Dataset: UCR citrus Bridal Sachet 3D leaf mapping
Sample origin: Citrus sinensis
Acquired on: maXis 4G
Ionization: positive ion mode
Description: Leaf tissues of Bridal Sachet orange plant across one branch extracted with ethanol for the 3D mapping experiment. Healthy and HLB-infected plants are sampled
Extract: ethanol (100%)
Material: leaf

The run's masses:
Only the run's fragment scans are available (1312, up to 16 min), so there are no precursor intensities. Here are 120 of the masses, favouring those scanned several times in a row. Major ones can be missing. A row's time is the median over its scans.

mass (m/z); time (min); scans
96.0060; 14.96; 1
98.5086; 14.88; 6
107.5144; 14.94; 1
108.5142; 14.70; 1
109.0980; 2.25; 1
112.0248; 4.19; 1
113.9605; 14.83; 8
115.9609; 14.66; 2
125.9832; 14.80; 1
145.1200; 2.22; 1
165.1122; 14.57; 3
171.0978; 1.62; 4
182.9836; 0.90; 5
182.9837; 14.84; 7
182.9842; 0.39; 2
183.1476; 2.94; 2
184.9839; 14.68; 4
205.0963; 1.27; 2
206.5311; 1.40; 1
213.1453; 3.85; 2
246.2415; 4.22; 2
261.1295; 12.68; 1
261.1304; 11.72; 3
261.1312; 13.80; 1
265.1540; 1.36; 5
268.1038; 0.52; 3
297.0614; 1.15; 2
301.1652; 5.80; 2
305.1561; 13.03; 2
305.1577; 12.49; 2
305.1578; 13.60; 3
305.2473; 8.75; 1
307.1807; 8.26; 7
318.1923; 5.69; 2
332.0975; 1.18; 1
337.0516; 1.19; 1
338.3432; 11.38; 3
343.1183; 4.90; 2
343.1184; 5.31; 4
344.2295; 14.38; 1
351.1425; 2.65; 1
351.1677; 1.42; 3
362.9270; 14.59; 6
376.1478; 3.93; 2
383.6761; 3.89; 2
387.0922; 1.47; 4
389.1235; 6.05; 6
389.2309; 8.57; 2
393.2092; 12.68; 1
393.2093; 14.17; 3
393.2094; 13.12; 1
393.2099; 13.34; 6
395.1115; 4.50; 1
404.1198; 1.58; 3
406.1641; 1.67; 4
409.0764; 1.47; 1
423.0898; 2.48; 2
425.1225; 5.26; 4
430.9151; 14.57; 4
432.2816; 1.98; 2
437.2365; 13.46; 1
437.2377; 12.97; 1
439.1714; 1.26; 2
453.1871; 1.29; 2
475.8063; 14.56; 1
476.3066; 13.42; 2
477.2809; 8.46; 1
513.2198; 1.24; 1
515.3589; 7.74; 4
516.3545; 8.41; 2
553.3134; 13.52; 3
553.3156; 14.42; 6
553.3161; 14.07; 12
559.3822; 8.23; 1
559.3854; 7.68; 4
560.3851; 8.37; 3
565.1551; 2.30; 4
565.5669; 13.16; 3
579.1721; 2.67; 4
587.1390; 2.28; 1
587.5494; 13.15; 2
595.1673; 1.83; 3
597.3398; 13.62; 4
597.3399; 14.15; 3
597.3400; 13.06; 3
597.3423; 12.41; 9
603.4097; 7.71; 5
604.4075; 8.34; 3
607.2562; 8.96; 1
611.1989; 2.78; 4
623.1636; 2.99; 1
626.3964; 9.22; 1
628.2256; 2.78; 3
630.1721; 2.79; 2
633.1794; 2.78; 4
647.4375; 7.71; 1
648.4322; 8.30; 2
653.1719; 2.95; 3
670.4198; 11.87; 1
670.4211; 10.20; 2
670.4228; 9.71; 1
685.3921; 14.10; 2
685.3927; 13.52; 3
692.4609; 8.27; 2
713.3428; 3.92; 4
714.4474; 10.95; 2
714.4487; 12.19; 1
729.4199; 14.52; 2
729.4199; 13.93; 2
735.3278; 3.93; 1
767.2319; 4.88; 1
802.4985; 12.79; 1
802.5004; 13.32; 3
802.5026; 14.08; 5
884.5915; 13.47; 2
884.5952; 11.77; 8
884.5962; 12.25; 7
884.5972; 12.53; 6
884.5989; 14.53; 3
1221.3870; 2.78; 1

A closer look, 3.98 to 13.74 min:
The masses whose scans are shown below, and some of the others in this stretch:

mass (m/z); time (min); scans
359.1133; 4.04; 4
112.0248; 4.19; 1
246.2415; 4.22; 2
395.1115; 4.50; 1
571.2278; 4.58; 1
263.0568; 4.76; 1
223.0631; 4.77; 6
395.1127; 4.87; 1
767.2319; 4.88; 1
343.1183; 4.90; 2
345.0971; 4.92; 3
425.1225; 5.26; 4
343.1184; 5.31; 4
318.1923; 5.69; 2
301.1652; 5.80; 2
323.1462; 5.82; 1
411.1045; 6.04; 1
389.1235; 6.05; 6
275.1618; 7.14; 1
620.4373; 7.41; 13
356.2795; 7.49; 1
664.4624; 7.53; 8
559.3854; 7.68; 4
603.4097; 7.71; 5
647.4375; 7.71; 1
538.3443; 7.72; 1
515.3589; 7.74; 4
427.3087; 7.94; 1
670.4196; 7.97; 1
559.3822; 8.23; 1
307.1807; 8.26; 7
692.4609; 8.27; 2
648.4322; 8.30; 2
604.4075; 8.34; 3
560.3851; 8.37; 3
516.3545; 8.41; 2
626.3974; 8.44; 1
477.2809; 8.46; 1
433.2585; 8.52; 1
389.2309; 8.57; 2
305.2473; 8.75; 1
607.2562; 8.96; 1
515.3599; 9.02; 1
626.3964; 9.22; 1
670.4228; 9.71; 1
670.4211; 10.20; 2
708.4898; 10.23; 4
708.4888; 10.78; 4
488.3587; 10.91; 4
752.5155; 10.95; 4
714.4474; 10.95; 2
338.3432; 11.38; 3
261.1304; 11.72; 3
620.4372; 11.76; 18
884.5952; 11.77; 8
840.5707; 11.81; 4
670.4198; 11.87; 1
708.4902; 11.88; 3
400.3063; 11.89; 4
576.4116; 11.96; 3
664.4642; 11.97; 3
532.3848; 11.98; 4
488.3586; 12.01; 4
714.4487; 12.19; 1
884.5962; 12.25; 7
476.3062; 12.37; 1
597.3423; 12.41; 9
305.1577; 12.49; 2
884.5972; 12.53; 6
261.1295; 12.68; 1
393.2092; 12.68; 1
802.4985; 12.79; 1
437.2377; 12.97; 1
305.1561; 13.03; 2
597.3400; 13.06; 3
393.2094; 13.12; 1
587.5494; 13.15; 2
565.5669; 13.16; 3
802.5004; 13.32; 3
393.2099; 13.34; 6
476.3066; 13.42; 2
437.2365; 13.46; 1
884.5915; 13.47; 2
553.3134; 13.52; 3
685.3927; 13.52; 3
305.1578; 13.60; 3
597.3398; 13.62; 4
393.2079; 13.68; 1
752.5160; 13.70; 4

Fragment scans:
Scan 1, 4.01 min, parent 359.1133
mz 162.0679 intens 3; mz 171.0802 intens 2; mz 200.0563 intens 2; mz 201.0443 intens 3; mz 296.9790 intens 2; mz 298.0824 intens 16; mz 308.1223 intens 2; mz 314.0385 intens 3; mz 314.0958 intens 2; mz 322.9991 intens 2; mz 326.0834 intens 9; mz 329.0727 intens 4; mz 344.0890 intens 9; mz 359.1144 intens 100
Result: C19H19O7+; most likely C19H18O7 as [M+H]+. No structure assigned.

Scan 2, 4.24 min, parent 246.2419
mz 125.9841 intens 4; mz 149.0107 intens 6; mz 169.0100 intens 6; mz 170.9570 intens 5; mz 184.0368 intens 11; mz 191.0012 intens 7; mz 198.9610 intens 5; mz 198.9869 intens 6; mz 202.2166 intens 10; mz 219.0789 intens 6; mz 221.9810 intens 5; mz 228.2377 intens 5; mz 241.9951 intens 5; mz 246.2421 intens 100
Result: Composition C14H32NO2+; not identified further. This scan alone may not settle the call.

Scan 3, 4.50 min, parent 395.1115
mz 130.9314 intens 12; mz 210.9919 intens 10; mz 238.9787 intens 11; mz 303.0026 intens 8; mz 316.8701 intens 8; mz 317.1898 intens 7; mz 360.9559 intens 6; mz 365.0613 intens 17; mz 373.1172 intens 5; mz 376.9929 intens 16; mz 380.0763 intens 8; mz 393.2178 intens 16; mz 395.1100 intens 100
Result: Best ion formula, uncertain: C20H20NaO7+. This scan alone may not settle the call.

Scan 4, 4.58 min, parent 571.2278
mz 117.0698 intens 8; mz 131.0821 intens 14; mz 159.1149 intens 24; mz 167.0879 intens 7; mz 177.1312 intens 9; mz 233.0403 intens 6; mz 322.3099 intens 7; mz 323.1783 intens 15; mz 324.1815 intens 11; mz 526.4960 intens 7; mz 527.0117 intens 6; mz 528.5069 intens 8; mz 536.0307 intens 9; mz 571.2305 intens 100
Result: Low-mass fragments fit 117.0698 C9H9+.

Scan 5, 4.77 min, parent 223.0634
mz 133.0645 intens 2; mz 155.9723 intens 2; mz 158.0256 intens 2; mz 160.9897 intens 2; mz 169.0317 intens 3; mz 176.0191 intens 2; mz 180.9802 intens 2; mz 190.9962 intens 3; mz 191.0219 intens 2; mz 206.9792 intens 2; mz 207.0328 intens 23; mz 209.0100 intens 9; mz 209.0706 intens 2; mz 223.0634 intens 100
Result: Likely siloxane background ion. This scan alone may not settle the call. Estimated probability 0.93.

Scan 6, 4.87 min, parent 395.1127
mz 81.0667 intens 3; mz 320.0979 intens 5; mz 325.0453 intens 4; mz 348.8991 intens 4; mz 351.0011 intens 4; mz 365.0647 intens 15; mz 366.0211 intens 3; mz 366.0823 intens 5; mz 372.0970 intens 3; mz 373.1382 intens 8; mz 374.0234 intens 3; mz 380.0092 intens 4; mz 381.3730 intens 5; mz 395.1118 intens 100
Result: Composition C20H20NaO7+; not identified further. This scan alone may not settle the call.

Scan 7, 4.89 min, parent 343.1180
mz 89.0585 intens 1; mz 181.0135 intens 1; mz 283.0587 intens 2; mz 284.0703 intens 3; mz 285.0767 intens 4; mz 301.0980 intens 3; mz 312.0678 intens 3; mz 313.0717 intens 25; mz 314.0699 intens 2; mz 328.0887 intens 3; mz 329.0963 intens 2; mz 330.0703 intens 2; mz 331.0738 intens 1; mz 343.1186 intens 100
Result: C19H19O6+; most likely C19H18O6 as [M+H]+. No structure assigned. This scan alone may not settle the call. Estimated probability 0.85.
Fragment ions: 89.0585: C4H9O2+ | 181.0135: C8H5O5+ | 283.0587: C16H11O5+ | 285.0767: C16H13O5+ | 313.0717: C17H13O6+ | 343.1186: C19H19O6+ (precursor)

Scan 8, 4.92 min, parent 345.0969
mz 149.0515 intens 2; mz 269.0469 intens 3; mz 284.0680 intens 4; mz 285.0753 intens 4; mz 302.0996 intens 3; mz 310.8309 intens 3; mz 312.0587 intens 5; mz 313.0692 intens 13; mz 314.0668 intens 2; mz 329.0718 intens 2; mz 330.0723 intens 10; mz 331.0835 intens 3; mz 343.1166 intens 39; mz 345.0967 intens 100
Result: Composition C18H17O7+; not identified further. This scan alone may not settle the call.

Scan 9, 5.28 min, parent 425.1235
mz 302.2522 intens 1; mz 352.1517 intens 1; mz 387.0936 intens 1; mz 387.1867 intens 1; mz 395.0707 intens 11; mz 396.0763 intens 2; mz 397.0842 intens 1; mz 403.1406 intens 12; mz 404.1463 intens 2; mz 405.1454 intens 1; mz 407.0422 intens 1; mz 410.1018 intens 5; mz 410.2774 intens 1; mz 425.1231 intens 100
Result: Composition C21H22NaO8+; not identified further. This scan alone may not settle the call.

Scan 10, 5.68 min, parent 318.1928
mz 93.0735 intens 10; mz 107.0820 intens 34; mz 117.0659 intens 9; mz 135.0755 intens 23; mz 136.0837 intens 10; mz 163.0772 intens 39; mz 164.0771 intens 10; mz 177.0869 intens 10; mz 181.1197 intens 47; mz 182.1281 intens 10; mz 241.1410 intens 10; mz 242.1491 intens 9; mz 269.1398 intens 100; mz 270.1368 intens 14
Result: Composition C15H28NO6+; not identified further. This scan alone may not settle the call. Much of the strong signal is not assigned to this ion.

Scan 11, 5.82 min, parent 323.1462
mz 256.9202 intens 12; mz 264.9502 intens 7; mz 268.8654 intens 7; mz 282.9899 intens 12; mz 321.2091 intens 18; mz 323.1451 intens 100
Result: Composition C15H24NaO6+; not identified further. This ion alone may not settle the call.

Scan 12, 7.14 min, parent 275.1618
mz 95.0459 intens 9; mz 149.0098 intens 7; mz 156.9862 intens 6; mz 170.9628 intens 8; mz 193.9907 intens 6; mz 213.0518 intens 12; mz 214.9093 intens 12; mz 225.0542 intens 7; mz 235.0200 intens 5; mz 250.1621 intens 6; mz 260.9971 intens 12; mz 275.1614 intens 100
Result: Composition C15H24NaO3+; not identified further. This ion alone may not settle the call.

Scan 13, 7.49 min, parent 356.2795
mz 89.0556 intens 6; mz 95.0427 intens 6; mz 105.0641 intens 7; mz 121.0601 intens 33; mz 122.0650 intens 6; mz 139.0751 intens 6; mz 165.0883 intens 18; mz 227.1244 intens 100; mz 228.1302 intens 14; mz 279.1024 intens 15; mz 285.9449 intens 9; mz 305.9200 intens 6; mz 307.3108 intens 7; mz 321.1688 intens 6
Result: Composition C20H38NO4+; not identified further. This scan alone may not settle the call. Much of the strong signal is not assigned to this ion.

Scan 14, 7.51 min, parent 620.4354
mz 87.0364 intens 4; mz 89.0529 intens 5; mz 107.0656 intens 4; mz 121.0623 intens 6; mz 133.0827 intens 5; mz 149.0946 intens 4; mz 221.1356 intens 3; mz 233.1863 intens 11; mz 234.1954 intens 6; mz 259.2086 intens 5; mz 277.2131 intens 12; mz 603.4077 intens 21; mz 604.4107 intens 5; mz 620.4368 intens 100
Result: Composition C32H62NO10+; not identified further. This scan alone may not settle the call.

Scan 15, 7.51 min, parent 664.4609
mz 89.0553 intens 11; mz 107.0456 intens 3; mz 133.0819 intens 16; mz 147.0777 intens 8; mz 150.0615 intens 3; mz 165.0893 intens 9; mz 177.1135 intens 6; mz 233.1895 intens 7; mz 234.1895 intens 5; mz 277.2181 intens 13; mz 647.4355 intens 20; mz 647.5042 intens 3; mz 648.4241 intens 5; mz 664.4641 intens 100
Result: Best ion formula, uncertain: C34H66NO11+.

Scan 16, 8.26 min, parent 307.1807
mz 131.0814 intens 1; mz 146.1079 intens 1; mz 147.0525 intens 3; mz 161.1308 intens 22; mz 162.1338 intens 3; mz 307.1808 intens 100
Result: Composition C20H23N2O+; not identified further. Estimated probability 1.00. Class: Diazanaphthalenes.
Fragment ions: 161.1308: C12H17+ | 307.1808: C20H23N2O+ (precursor)

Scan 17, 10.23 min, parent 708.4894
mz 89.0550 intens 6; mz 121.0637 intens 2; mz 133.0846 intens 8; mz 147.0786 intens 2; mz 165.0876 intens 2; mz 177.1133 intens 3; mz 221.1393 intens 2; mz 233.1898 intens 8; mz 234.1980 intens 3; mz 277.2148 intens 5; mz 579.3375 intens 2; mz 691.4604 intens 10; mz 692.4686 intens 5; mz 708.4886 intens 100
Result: Composition C36H70NO12+; not identified further. Estimated probability 0.94.
Fragment ions: 147.0786: C10H11O+ | 221.1393: C10H21O5+ | 277.2148: C18H29O2+ | 579.3375: C28H51O12+ | 691.4604: C36H67O12+ | 708.4886: C36H70NO12+ (precursor)

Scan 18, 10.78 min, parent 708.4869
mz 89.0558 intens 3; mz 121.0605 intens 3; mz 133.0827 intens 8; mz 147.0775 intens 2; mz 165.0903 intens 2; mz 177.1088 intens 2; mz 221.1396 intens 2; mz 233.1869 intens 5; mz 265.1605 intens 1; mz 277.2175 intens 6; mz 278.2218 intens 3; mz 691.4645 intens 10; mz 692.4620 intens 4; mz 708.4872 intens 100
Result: Composition C36H70NO12+; not identified further. Estimated probability 0.98.
Fragment ions: 277.2175: C18H29O2+ | 691.4645: C36H67O12+ | 692.4620: C35H66NO12+ | 708.4872: C36H70NO12+ (precursor)

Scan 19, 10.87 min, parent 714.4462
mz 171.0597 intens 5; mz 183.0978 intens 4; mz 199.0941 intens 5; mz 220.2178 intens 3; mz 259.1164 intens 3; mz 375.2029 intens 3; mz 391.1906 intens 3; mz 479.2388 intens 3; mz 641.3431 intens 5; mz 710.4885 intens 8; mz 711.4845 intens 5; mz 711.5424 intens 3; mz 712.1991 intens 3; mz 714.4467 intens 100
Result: No confident match or formula.

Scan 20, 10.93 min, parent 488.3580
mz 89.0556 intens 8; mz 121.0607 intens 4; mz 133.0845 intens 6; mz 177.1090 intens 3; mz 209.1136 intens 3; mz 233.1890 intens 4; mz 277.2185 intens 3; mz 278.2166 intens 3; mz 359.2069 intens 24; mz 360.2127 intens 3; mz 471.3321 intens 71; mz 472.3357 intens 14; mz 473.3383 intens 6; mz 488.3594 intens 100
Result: Likely CC(C)(C)CC(C)(C)c1ccc(OCCOCCOCCOCCOCCOCCO)cc1 (C26H46O7, [M+NH4]+). Estimated probability 0.75. Class: Benzene and substituted derivatives.
Candidates for C26H46O7 [M+NH4]+, with the chance of each: CC(C)(C)CC(C)(C)c1ccc(OCCOCCOCCOCCOCCOCCO)cc1, p=0.75 | other, p=0.25
Fragment ions: 359.2069: C18H31O7+ (piece *c1ccc(OCCOCCOCCOCCOCCOCCO)cc1) | 471.3321: C26H47O7+ | 488.3594: C26H50NO7+ (precursor)

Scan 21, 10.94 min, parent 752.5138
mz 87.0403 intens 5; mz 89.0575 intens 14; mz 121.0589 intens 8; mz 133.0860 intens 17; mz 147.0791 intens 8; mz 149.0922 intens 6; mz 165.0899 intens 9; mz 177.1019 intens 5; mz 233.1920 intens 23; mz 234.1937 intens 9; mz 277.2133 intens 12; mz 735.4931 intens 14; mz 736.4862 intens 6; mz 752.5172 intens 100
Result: Best ion formula, uncertain: C38H74NO13+. This scan alone may not settle the call.

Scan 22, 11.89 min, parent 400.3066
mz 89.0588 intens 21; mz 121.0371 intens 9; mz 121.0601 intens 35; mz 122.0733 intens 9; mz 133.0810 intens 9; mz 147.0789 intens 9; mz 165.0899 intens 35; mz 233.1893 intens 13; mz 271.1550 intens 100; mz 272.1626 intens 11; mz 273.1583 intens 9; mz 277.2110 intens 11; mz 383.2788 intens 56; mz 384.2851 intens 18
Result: Tentatively Triton X-45(n=4), CC(C)(C)CC(C)(C)c1ccc(OCCOCCOCCOCCO)cc1 (C22H38O5, [M+NH4]+). Estimated probability 0.67. Class: Benzene and substituted derivatives.
Candidates for C22H38O5 [M+NH4]+, with the chance of each: Triton X-45(n=4), CC(C)(C)CC(C)(C)c1ccc(OCCOCCOCCOCCO)cc1, p=0.67 | other, p=0.33
Fragment ions: 147.0789: C10H11O+ | 271.1550: C14H23O5+ | 383.2788: C22H39O5+

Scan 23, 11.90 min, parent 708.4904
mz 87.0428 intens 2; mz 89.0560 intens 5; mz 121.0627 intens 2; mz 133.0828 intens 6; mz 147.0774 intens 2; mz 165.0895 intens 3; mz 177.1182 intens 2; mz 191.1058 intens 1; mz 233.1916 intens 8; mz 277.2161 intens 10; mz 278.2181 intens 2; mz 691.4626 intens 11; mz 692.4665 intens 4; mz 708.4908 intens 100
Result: C36H70NO12+; most likely C36H66O12 as [M+NH4]+. No structure assigned. This scan alone may not settle the call. Estimated probability 0.89.
Candidates for C36H66O12 [M+NH4]+, with the chance of each: Octoxynol-11, CC(C)(C)CC(C)(C)c1ccc(OCCOCCOCCOCCOCCOCCOCCOCCOCCOCCOCCO)cc1, p=0.25 | CCCCCCCCc1ccc(OCCOCCOCCOCCOCCOCCOCCOCCOCCOCCOCCO)cc1, p=0.24 | other, p=0.51
Fragment ions: 87.0428: C4H7O2+ | 191.1058: C12H15O2+ | 277.2161: C18H29O2+ | 691.4626: C36H67O12+ | 708.4908: C36H70NO12+ (precursor)

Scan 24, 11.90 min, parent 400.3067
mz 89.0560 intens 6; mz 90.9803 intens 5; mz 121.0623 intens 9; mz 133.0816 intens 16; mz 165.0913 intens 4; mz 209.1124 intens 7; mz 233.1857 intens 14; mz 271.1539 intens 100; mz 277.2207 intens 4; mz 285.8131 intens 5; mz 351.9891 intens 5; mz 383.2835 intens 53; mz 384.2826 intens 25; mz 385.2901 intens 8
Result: Tentatively Triton X-45(n=4), CC(C)(C)CC(C)(C)c1ccc(OCCOCCOCCOCCO)cc1 (C22H38O5, [M+NH4]+). Estimated probability 0.52. Class: Benzene and substituted derivatives. This scan alone may not settle the call.
Candidates for C22H38O5 [M+NH4]+, with the chance of each: Triton X-45(n=4), CC(C)(C)CC(C)(C)c1ccc(OCCOCCOCCOCCO)cc1, p=0.52 | other, p=0.48
Fragment ions: 271.1539: C14H23O5+

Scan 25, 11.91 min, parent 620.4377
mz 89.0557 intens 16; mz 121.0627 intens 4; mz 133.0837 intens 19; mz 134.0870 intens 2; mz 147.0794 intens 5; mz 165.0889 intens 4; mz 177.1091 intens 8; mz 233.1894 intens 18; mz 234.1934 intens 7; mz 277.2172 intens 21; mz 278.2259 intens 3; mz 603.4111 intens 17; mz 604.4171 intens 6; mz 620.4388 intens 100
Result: Tentatively Igepal CA, CC(C)(C)CC(C)(C)c1ccc(OCCOCCOCCOCCOCCOCCOCCOCCOCCO)cc1 (C32H58O10, [M+NH4]+). Estimated probability 0.58.
Candidates for C32H58O10 [M+NH4]+, with the chance of each: Igepal CA, CC(C)(C)CC(C)(C)c1ccc(OCCOCCOCCOCCOCCOCCOCCOCCOCCO)cc1, p=0.58 | CCCCCCCCc1ccc(OCCOCCOCCOCCOCCOCCOCCOCCOCCO)cc1, p=0.13 | other, p=0.29
Fragment ions: 147.0794: C10H11O+ | 277.2172: C18H29O2+ | 603.4111: C32H59O10+ | 620.4388: C32H62NO10+ (precursor)

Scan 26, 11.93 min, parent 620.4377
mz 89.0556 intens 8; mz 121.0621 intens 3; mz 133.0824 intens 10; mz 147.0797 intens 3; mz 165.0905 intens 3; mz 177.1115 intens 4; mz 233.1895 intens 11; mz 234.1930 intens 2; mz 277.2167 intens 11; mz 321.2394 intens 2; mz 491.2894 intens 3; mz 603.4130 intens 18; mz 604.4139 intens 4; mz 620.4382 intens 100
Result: Tentatively Igepal CA, CC(C)(C)CC(C)(C)c1ccc(OCCOCCOCCOCCOCCOCCOCCOCCOCCO)cc1 (C32H58O10, [M+NH4]+). Estimated probability 0.59.
Candidates for C32H58O10 [M+NH4]+, with the chance of each: Igepal CA, CC(C)(C)CC(C)(C)c1ccc(OCCOCCOCCOCCOCCOCCOCCOCCOCCO)cc1, p=0.59 | CCCCCCCCc1ccc(OCCOCCOCCOCCOCCOCCOCCOCCOCCO)cc1, p=0.13 | other, p=0.28
Fragment ions: 147.0797: C10H11O+ | 177.1115: C8H17O4+ | 277.2167: C18H29O2+ | 321.2394: C20H33O3+ | 603.4130: C32H59O10+ | 620.4382: C32H62NO10+ (precursor)

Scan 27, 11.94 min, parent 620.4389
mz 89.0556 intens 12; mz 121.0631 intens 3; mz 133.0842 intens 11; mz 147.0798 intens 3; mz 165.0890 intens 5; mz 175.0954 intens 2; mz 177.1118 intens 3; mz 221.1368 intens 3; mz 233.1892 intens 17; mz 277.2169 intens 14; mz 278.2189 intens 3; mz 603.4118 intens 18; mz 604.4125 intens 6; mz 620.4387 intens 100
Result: Tentatively Igepal CA, CC(C)(C)CC(C)(C)c1ccc(OCCOCCOCCOCCOCCOCCOCCOCCOCCO)cc1 (C32H58O10, [M+NH4]+). Estimated probability 0.58. Class: Benzene and substituted derivatives.
Candidates for C32H58O10 [M+NH4]+, with the chance of each: Igepal CA, CC(C)(C)CC(C)(C)c1ccc(OCCOCCOCCOCCOCCOCCOCCOCCOCCO)cc1, p=0.58 | CCCCCCCCc1ccc(OCCOCCOCCOCCOCCOCCOCCOCCOCCO)cc1, p=0.13 | other, p=0.29
Fragment ions: 147.0798: C10H11O+ | 175.0954: C8H15O4+ | 177.1118: C8H17O4+ | 221.1368: C10H21O5+ | 277.2169: C18H29O2+ | 603.4118: C32H59O10+ | 620.4387: C32H62NO10+ (precursor)

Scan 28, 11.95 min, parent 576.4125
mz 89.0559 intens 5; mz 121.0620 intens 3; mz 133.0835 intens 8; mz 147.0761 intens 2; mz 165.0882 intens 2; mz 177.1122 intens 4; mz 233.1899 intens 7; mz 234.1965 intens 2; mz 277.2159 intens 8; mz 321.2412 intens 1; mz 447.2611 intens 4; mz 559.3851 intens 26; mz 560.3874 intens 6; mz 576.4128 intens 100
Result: Tentatively Anapoe-X-114, CC(C)(C)CC(C)(C)c1ccc(OCCOCCOCCOCCOCCOCCOCCOCCO)cc1 (C30H54O9, [M+NH4]+). Estimated probability 0.58. Class: Benzene and substituted derivatives.
Candidates for C30H54O9 [M+NH4]+, with the chance of each: Anapoe-X-114, CC(C)(C)CC(C)(C)c1ccc(OCCOCCOCCOCCOCCOCCOCCOCCO)cc1, p=0.58 | CCCCCCCCc1ccc(OCCOCCOCCOCCOCCOCCOCCOCCO)cc1, p=0.04 | other, p=0.38
Fragment ions: 177.1122: C8H17O4+ | 277.2159: C18H29O2+ | 447.2611: C22H39O9+ | 559.3851: C30H55O9+ | 576.4128: C30H58NO9+ (precursor)

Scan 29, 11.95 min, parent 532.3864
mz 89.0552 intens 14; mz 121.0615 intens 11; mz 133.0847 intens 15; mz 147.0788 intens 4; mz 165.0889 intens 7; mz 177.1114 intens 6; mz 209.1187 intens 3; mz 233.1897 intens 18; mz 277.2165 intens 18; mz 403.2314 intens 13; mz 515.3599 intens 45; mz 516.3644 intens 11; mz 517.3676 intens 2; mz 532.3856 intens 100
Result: Likely CC(C)(C)CC(C)(C)c1ccc(OCCOCCOCCOCCOCCOCCOCCO)cc1 (C28H50O8, [M+NH4]+). Estimated probability 0.75. Class: Benzene and substituted derivatives.
Candidates for C28H50O8 [M+NH4]+, with the chance of each: CC(C)(C)CC(C)(C)c1ccc(OCCOCCOCCOCCOCCOCCOCCO)cc1, p=0.75 | CCCCCC(C)(C)c1ccc(OCCOCCOCCOCCOCCOCCOCCO)cc1, p=0.04 | other, p=0.21
Fragment ions: 147.0788: C10H11O+ | 277.2165: C18H29O2+ (piece *CCOCCOc1ccc(C(C)(C)CC(C)(C)C)cc1) | 403.2314: C20H35O8+ (piece *c1ccc(OCCOCCOCCOCCOCCOCCOCCO)cc1) | 515.3599: C28H51O8+ | 532.3856: C28H54NO8+ (precursor)

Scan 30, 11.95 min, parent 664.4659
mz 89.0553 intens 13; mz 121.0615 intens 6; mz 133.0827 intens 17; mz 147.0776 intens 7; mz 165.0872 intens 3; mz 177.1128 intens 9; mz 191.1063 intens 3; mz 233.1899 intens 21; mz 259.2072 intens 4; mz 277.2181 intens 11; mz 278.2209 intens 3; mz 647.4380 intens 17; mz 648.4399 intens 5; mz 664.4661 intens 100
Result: Tentatively Oxtoxynol-10, CC(C)(C)CC(C)(C)c1ccc(OCCOCCOCCOCCOCCOCCOCCOCCOCCOCCO)cc1 (C34H62O11, [M+NH4]+).

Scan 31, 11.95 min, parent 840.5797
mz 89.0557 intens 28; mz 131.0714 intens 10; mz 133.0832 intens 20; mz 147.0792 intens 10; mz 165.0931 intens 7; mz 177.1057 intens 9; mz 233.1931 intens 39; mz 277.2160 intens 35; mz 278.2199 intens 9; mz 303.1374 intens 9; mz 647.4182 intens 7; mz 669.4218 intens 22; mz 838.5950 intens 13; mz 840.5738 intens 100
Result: No confident match or formula.

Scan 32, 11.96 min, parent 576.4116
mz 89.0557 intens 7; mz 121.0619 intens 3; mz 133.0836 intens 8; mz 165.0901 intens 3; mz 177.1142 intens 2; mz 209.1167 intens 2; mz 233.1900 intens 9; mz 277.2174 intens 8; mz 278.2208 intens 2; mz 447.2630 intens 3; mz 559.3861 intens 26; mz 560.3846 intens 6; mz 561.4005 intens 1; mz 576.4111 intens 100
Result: Likely Anapoe-X-114, CC(C)(C)CC(C)(C)c1ccc(OCCOCCOCCOCCOCCOCCOCCOCCO)cc1 (C30H54O9, [M+NH4]+). Estimated probability 0.75. Class: Benzene and substituted derivatives.
Candidates for C30H54O9 [M+NH4]+, with the chance of each: Anapoe-X-114, CC(C)(C)CC(C)(C)c1ccc(OCCOCCOCCOCCOCCOCCOCCOCCO)cc1, p=0.75 | CCCCCCCCc1ccc(OCCOCCOCCOCCOCCOCCOCCOCCO)cc1, p=0.04 | other, p=0.21
Fragment ions: 209.1167: C12H17O3+ | 277.2174: C18H29O2+ (piece *CCOCCOc1ccc(C(C)(C)CC(C)(C)C)cc1) | 559.3861: C30H55O9+ | 576.4111: C30H58NO9+ (precursor)

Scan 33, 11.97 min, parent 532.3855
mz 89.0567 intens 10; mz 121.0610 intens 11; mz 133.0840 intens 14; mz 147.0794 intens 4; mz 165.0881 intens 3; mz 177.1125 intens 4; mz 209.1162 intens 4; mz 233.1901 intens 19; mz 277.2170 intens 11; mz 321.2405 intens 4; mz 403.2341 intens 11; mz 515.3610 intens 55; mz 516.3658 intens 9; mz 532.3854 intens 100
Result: Likely CC(C)(C)CC(C)(C)c1ccc(OCCOCCOCCOCCOCCOCCOCCO)cc1 (C28H50O8, [M+NH4]+). Estimated probability 0.76.
Candidates for C28H50O8 [M+NH4]+, with the chance of each: CC(C)(C)CC(C)(C)c1ccc(OCCOCCOCCOCCOCCOCCOCCO)cc1, p=0.76 | CCCCCC(C)(C)c1ccc(OCCOCCOCCOCCOCCOCCOCCO)cc1, p=0.04 | other, p=0.20
Fragment ions: 147.0794: C10H11O+ | 209.1162: C12H17O3+ | 277.2170: C18H29O2+ (piece *CCOCCOc1ccc(C(C)(C)CC(C)(C)C)cc1) | 403.2341: C20H35O8+ (piece *c1ccc(OCCOCCOCCOCCOCCOCCOCCO)cc1) | 515.3610: C28H51O8+ | 532.3854: C28H54NO8+ (precursor)

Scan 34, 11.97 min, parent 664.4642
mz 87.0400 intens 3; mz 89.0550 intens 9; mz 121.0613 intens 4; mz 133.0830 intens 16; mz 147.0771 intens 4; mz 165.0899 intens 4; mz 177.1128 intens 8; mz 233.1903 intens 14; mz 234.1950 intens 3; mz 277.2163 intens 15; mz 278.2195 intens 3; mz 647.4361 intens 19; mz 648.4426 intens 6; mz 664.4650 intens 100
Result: Tentatively Oxtoxynol-10, CC(C)(C)CC(C)(C)c1ccc(OCCOCCOCCOCCOCCOCCOCCOCCOCCOCCO)cc1 (C34H62O11, [M+NH4]+). Estimated probability 0.59. Class: Benzene and substituted derivatives.
Candidates for C34H62O11 [M+NH4]+, with the chance of each: Oxtoxynol-10, CC(C)(C)CC(C)(C)c1ccc(OCCOCCOCCOCCOCCOCCOCCOCCOCCOCCO)cc1, p=0.59 | CCCCCCCCc1ccc(OCCOCCOCCOCCOCCOCCOCCOCCOCCOCCO)cc1, p=0.10 | CCCCCC(C)(C)c1ccc(OCCOCCOCCOCCOCCOCCOCCOCCOCCOCCO)cc1, p=0.04 | other, p=0.27
Fragment ions: 177.1128: C8H17O4+ | 277.2163: C18H29O2+ | 647.4361: C34H63O11+ | 664.4650: C34H66NO11+ (precursor)

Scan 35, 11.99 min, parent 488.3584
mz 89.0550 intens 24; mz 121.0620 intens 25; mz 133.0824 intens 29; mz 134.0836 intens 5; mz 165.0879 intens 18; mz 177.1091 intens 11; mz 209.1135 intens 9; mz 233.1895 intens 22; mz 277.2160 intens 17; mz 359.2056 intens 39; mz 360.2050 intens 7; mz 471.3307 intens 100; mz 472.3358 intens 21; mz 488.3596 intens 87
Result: Likely CC(C)(C)CC(C)(C)c1ccc(OCCOCCOCCOCCOCCOCCO)cc1 (C26H46O7, [M+NH4]+). Estimated probability 0.73. Class: Benzene and substituted derivatives. This scan alone may not settle the call.
Candidates for C26H46O7 [M+NH4]+, with the chance of each: CC(C)(C)CC(C)(C)c1ccc(OCCOCCOCCOCCOCCOCCO)cc1, p=0.73 | other, p=0.27
Fragment ions: 359.2056: C18H31O7+ (piece *c1ccc(OCCOCCOCCOCCOCCOCCO)cc1) | 471.3307: C26H47O7+ | 488.3596: C26H50NO7+ (precursor)

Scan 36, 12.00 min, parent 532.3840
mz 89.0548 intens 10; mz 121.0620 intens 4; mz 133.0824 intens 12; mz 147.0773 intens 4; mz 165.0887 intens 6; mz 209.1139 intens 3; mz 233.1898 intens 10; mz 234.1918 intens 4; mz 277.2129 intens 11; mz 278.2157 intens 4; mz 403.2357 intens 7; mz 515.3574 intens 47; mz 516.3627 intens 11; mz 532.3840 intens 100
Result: Tentatively CC(C)(C)CC(C)(C)c1ccc(OCCOCCOCCOCCOCCOCCOCCO)cc1 (C28H50O8, [M+NH4]+). Estimated probability 0.61. Class: Benzene and substituted derivatives. This scan alone may not settle the call.
Candidates for C28H50O8 [M+NH4]+, with the chance of each: CC(C)(C)CC(C)(C)c1ccc(OCCOCCOCCOCCOCCOCCOCCO)cc1, p=0.61 | CCCCCCCCc1ccc(OCCOCCOCCOCCOCCOCCOCCO)cc1, p=0.03 | other, p=0.36
Fragment ions: 277.2129: C18H29O2+ | 515.3574: C28H51O8+ | 532.3840: C28H54NO8+ (precursor)

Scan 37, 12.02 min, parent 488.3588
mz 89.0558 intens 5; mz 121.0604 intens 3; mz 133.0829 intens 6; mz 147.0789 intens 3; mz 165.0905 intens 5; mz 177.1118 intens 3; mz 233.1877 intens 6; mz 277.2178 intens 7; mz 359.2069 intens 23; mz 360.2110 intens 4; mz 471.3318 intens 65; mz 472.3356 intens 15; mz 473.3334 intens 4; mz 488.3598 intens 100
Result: Likely CC(C)(C)CC(C)(C)c1ccc(OCCOCCOCCOCCOCCOCCO)cc1 (C26H46O7, [M+NH4]+). Estimated probability 0.76. Class: Benzene and substituted derivatives.
Candidates for C26H46O7 [M+NH4]+, with the chance of each: CC(C)(C)CC(C)(C)c1ccc(OCCOCCOCCOCCOCCOCCO)cc1, p=0.76 | other, p=0.24
Fragment ions: 147.0789: C10H11O+ | 359.2069: C18H31O7+ (piece *c1ccc(OCCOCCOCCOCCOCCOCCO)cc1) | 471.3318: C26H47O7+ | 488.3598: C26H50NO7+ (precursor)

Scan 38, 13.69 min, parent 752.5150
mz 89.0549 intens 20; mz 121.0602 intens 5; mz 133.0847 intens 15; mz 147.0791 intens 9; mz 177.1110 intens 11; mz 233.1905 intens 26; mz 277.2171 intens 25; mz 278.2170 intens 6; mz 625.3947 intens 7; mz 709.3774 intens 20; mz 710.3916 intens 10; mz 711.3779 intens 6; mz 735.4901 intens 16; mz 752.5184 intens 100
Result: C38H74NO13+; most likely C38H70O13 as [M+NH4]+. No structure assigned. Estimated probability 0.93.
Candidates for C38H70O13 [M+NH4]+, with the chance of each: CC(C)(C)CC(C)(C)c1ccc(OCCOCCOCCOCCOCCOCCOCCOCCOCCOCCOCCOCCO)cc1, p=0.35 | CCCCCCCCc1ccc(OCCOCCOCCOCCOCCOCCOCCOCCOCCOCCOCCOCCO)cc1, p=0.08 | other, p=0.57
Fragment ions: 147.0791: C10H11O+ | 177.1110: C8H17O4+ | 277.2171: C18H29O2+ | 735.4901: C38H71O13+ | 752.5184: C38H74NO13+ (precursor)

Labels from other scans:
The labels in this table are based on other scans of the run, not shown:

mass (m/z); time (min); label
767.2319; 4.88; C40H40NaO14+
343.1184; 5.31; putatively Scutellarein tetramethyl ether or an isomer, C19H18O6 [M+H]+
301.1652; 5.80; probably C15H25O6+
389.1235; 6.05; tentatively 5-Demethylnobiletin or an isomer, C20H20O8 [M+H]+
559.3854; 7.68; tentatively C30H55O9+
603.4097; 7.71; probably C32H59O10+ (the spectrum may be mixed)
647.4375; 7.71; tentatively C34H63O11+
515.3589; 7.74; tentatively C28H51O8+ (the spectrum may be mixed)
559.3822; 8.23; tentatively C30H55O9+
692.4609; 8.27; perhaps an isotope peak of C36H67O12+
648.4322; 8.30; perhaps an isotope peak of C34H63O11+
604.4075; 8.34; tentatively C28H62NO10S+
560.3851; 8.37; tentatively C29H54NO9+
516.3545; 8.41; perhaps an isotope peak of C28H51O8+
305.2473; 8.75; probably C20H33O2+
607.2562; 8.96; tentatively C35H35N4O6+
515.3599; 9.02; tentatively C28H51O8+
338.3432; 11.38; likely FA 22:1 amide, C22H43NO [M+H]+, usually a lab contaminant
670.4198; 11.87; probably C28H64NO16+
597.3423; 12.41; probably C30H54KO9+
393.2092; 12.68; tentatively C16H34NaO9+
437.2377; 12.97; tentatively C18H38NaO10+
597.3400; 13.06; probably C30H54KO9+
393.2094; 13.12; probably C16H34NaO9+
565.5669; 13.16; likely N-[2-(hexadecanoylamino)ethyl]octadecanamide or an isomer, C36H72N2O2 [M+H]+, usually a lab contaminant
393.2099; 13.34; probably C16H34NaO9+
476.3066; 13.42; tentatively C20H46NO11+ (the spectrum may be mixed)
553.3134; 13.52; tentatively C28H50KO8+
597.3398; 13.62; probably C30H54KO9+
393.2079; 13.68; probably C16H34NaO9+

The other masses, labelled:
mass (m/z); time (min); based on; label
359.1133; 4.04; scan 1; probably C19H18O7 [M+H]+
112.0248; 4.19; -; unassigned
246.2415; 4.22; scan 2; probably C14H32NO2+
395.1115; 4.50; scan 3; tentatively C20H20NaO7+
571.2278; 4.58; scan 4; unassigned
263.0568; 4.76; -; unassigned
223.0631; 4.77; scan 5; probably a siloxane background ion
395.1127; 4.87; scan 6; probably C20H20NaO7+
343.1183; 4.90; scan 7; probably C19H18O6 [M+H]+
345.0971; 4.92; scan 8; probably C18H17O7+
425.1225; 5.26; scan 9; probably C21H22NaO8+
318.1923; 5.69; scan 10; probably C15H28NO6+ (the spectrum may be mixed)
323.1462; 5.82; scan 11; probably C15H24NaO6+
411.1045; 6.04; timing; probably [M+Na]+ of the molecule that gives 389.1235 (tentatively 5-Demethylnobiletin or an isomer)
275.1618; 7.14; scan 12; probably C15H24NaO3+
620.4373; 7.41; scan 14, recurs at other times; probably C32H62NO10+ (perhaps background, or a peak's tail)
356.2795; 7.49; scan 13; probably C20H38NO4+ (the spectrum may be mixed)
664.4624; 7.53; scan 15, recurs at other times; tentatively C34H66NO11+ (perhaps background, or a peak's tail)
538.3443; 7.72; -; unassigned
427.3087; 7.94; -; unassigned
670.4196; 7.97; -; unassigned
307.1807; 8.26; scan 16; C20H23N2O+
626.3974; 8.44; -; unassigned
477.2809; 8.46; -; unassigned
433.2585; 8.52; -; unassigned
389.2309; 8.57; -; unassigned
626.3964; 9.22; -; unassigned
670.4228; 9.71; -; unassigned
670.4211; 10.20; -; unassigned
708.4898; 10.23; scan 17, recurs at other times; C36H70NO12+ (perhaps background, or a peak's tail)
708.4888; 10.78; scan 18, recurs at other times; C36H70NO12+ (perhaps background, or a peak's tail)
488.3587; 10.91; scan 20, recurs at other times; likely CC(C)(C)CC(C)(C)c1ccc(OCCOCCOCCOCCOCCOCCO)cc1, C26H46O7 [M+NH4]+, usually a lab contaminant (perhaps background, or a peak's tail)
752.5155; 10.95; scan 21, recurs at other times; tentatively C38H74NO13+ (perhaps background, or a peak's tail)
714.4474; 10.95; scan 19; unassigned
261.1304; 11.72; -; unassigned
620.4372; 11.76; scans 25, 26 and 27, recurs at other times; tentatively Igepal CA, C32H58O10 [M+NH4]+, usually a lab contaminant (perhaps background, or a peak's tail)
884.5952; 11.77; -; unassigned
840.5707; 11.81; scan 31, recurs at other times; unassigned (perhaps background, or a peak's tail)
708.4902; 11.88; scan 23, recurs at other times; probably C36H66O12 [M+NH4]+ (perhaps background, or a peak's tail)
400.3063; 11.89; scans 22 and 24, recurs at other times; tentatively Triton X-45(n=4), C22H38O5 [M+NH4]+, usually a lab contaminant (perhaps background, or a peak's tail)
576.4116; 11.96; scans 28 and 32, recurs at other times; likely Anapoe-X-114, C30H54O9 [M+NH4]+, usually a lab contaminant (perhaps background, or a peak's tail)
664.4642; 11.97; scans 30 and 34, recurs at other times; tentatively Oxtoxynol-10, C34H62O11 [M+NH4]+, usually a lab contaminant (perhaps background, or a peak's tail)
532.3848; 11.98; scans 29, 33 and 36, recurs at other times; likely CC(C)(C)CC(C)(C)c1ccc(OCCOCCOCCOCCOCCOCCOCCO)cc1, C28H50O8 [M+NH4]+, usually a lab contaminant (perhaps background, or a peak's tail)
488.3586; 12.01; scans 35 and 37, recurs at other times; likely CC(C)(C)CC(C)(C)c1ccc(OCCOCCOCCOCCOCCOCCO)cc1, C26H46O7 [M+NH4]+, usually a lab contaminant (perhaps background, or a peak's tail)
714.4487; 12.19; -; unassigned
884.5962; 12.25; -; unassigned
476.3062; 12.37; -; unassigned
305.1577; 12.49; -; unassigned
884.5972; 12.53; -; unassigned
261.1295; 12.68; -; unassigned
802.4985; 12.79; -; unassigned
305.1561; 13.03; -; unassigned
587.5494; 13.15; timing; probably [M+Na]+ of the molecule that gives 565.5669 (likely N-[2-(hexadecanoylamino)ethyl]octadecanamide or an isomer), usually a lab contaminant
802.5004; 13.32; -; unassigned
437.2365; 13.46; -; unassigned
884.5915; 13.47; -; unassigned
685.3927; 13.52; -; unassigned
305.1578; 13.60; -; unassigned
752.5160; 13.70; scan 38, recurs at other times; probably C38H70O13 [M+NH4]+ (perhaps background, or a peak's tail)

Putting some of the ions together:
- At 6.05 min, 2 masses probably come from one molecule, tentatively 5-Demethylnobiletin or an isomer (C20H20O8): 389.1235 [M+H]+ and 411.1045 [M+Na]+.
- At 13.16 min, 2 masses probably come from one molecule, likely N-[2-(hexadecanoylamino)ethyl]octadecanamide or an isomer (C36H72N2O2), usually a lab contaminant: 565.5669 [M+H]+ and 587.5494 [M+Na]+.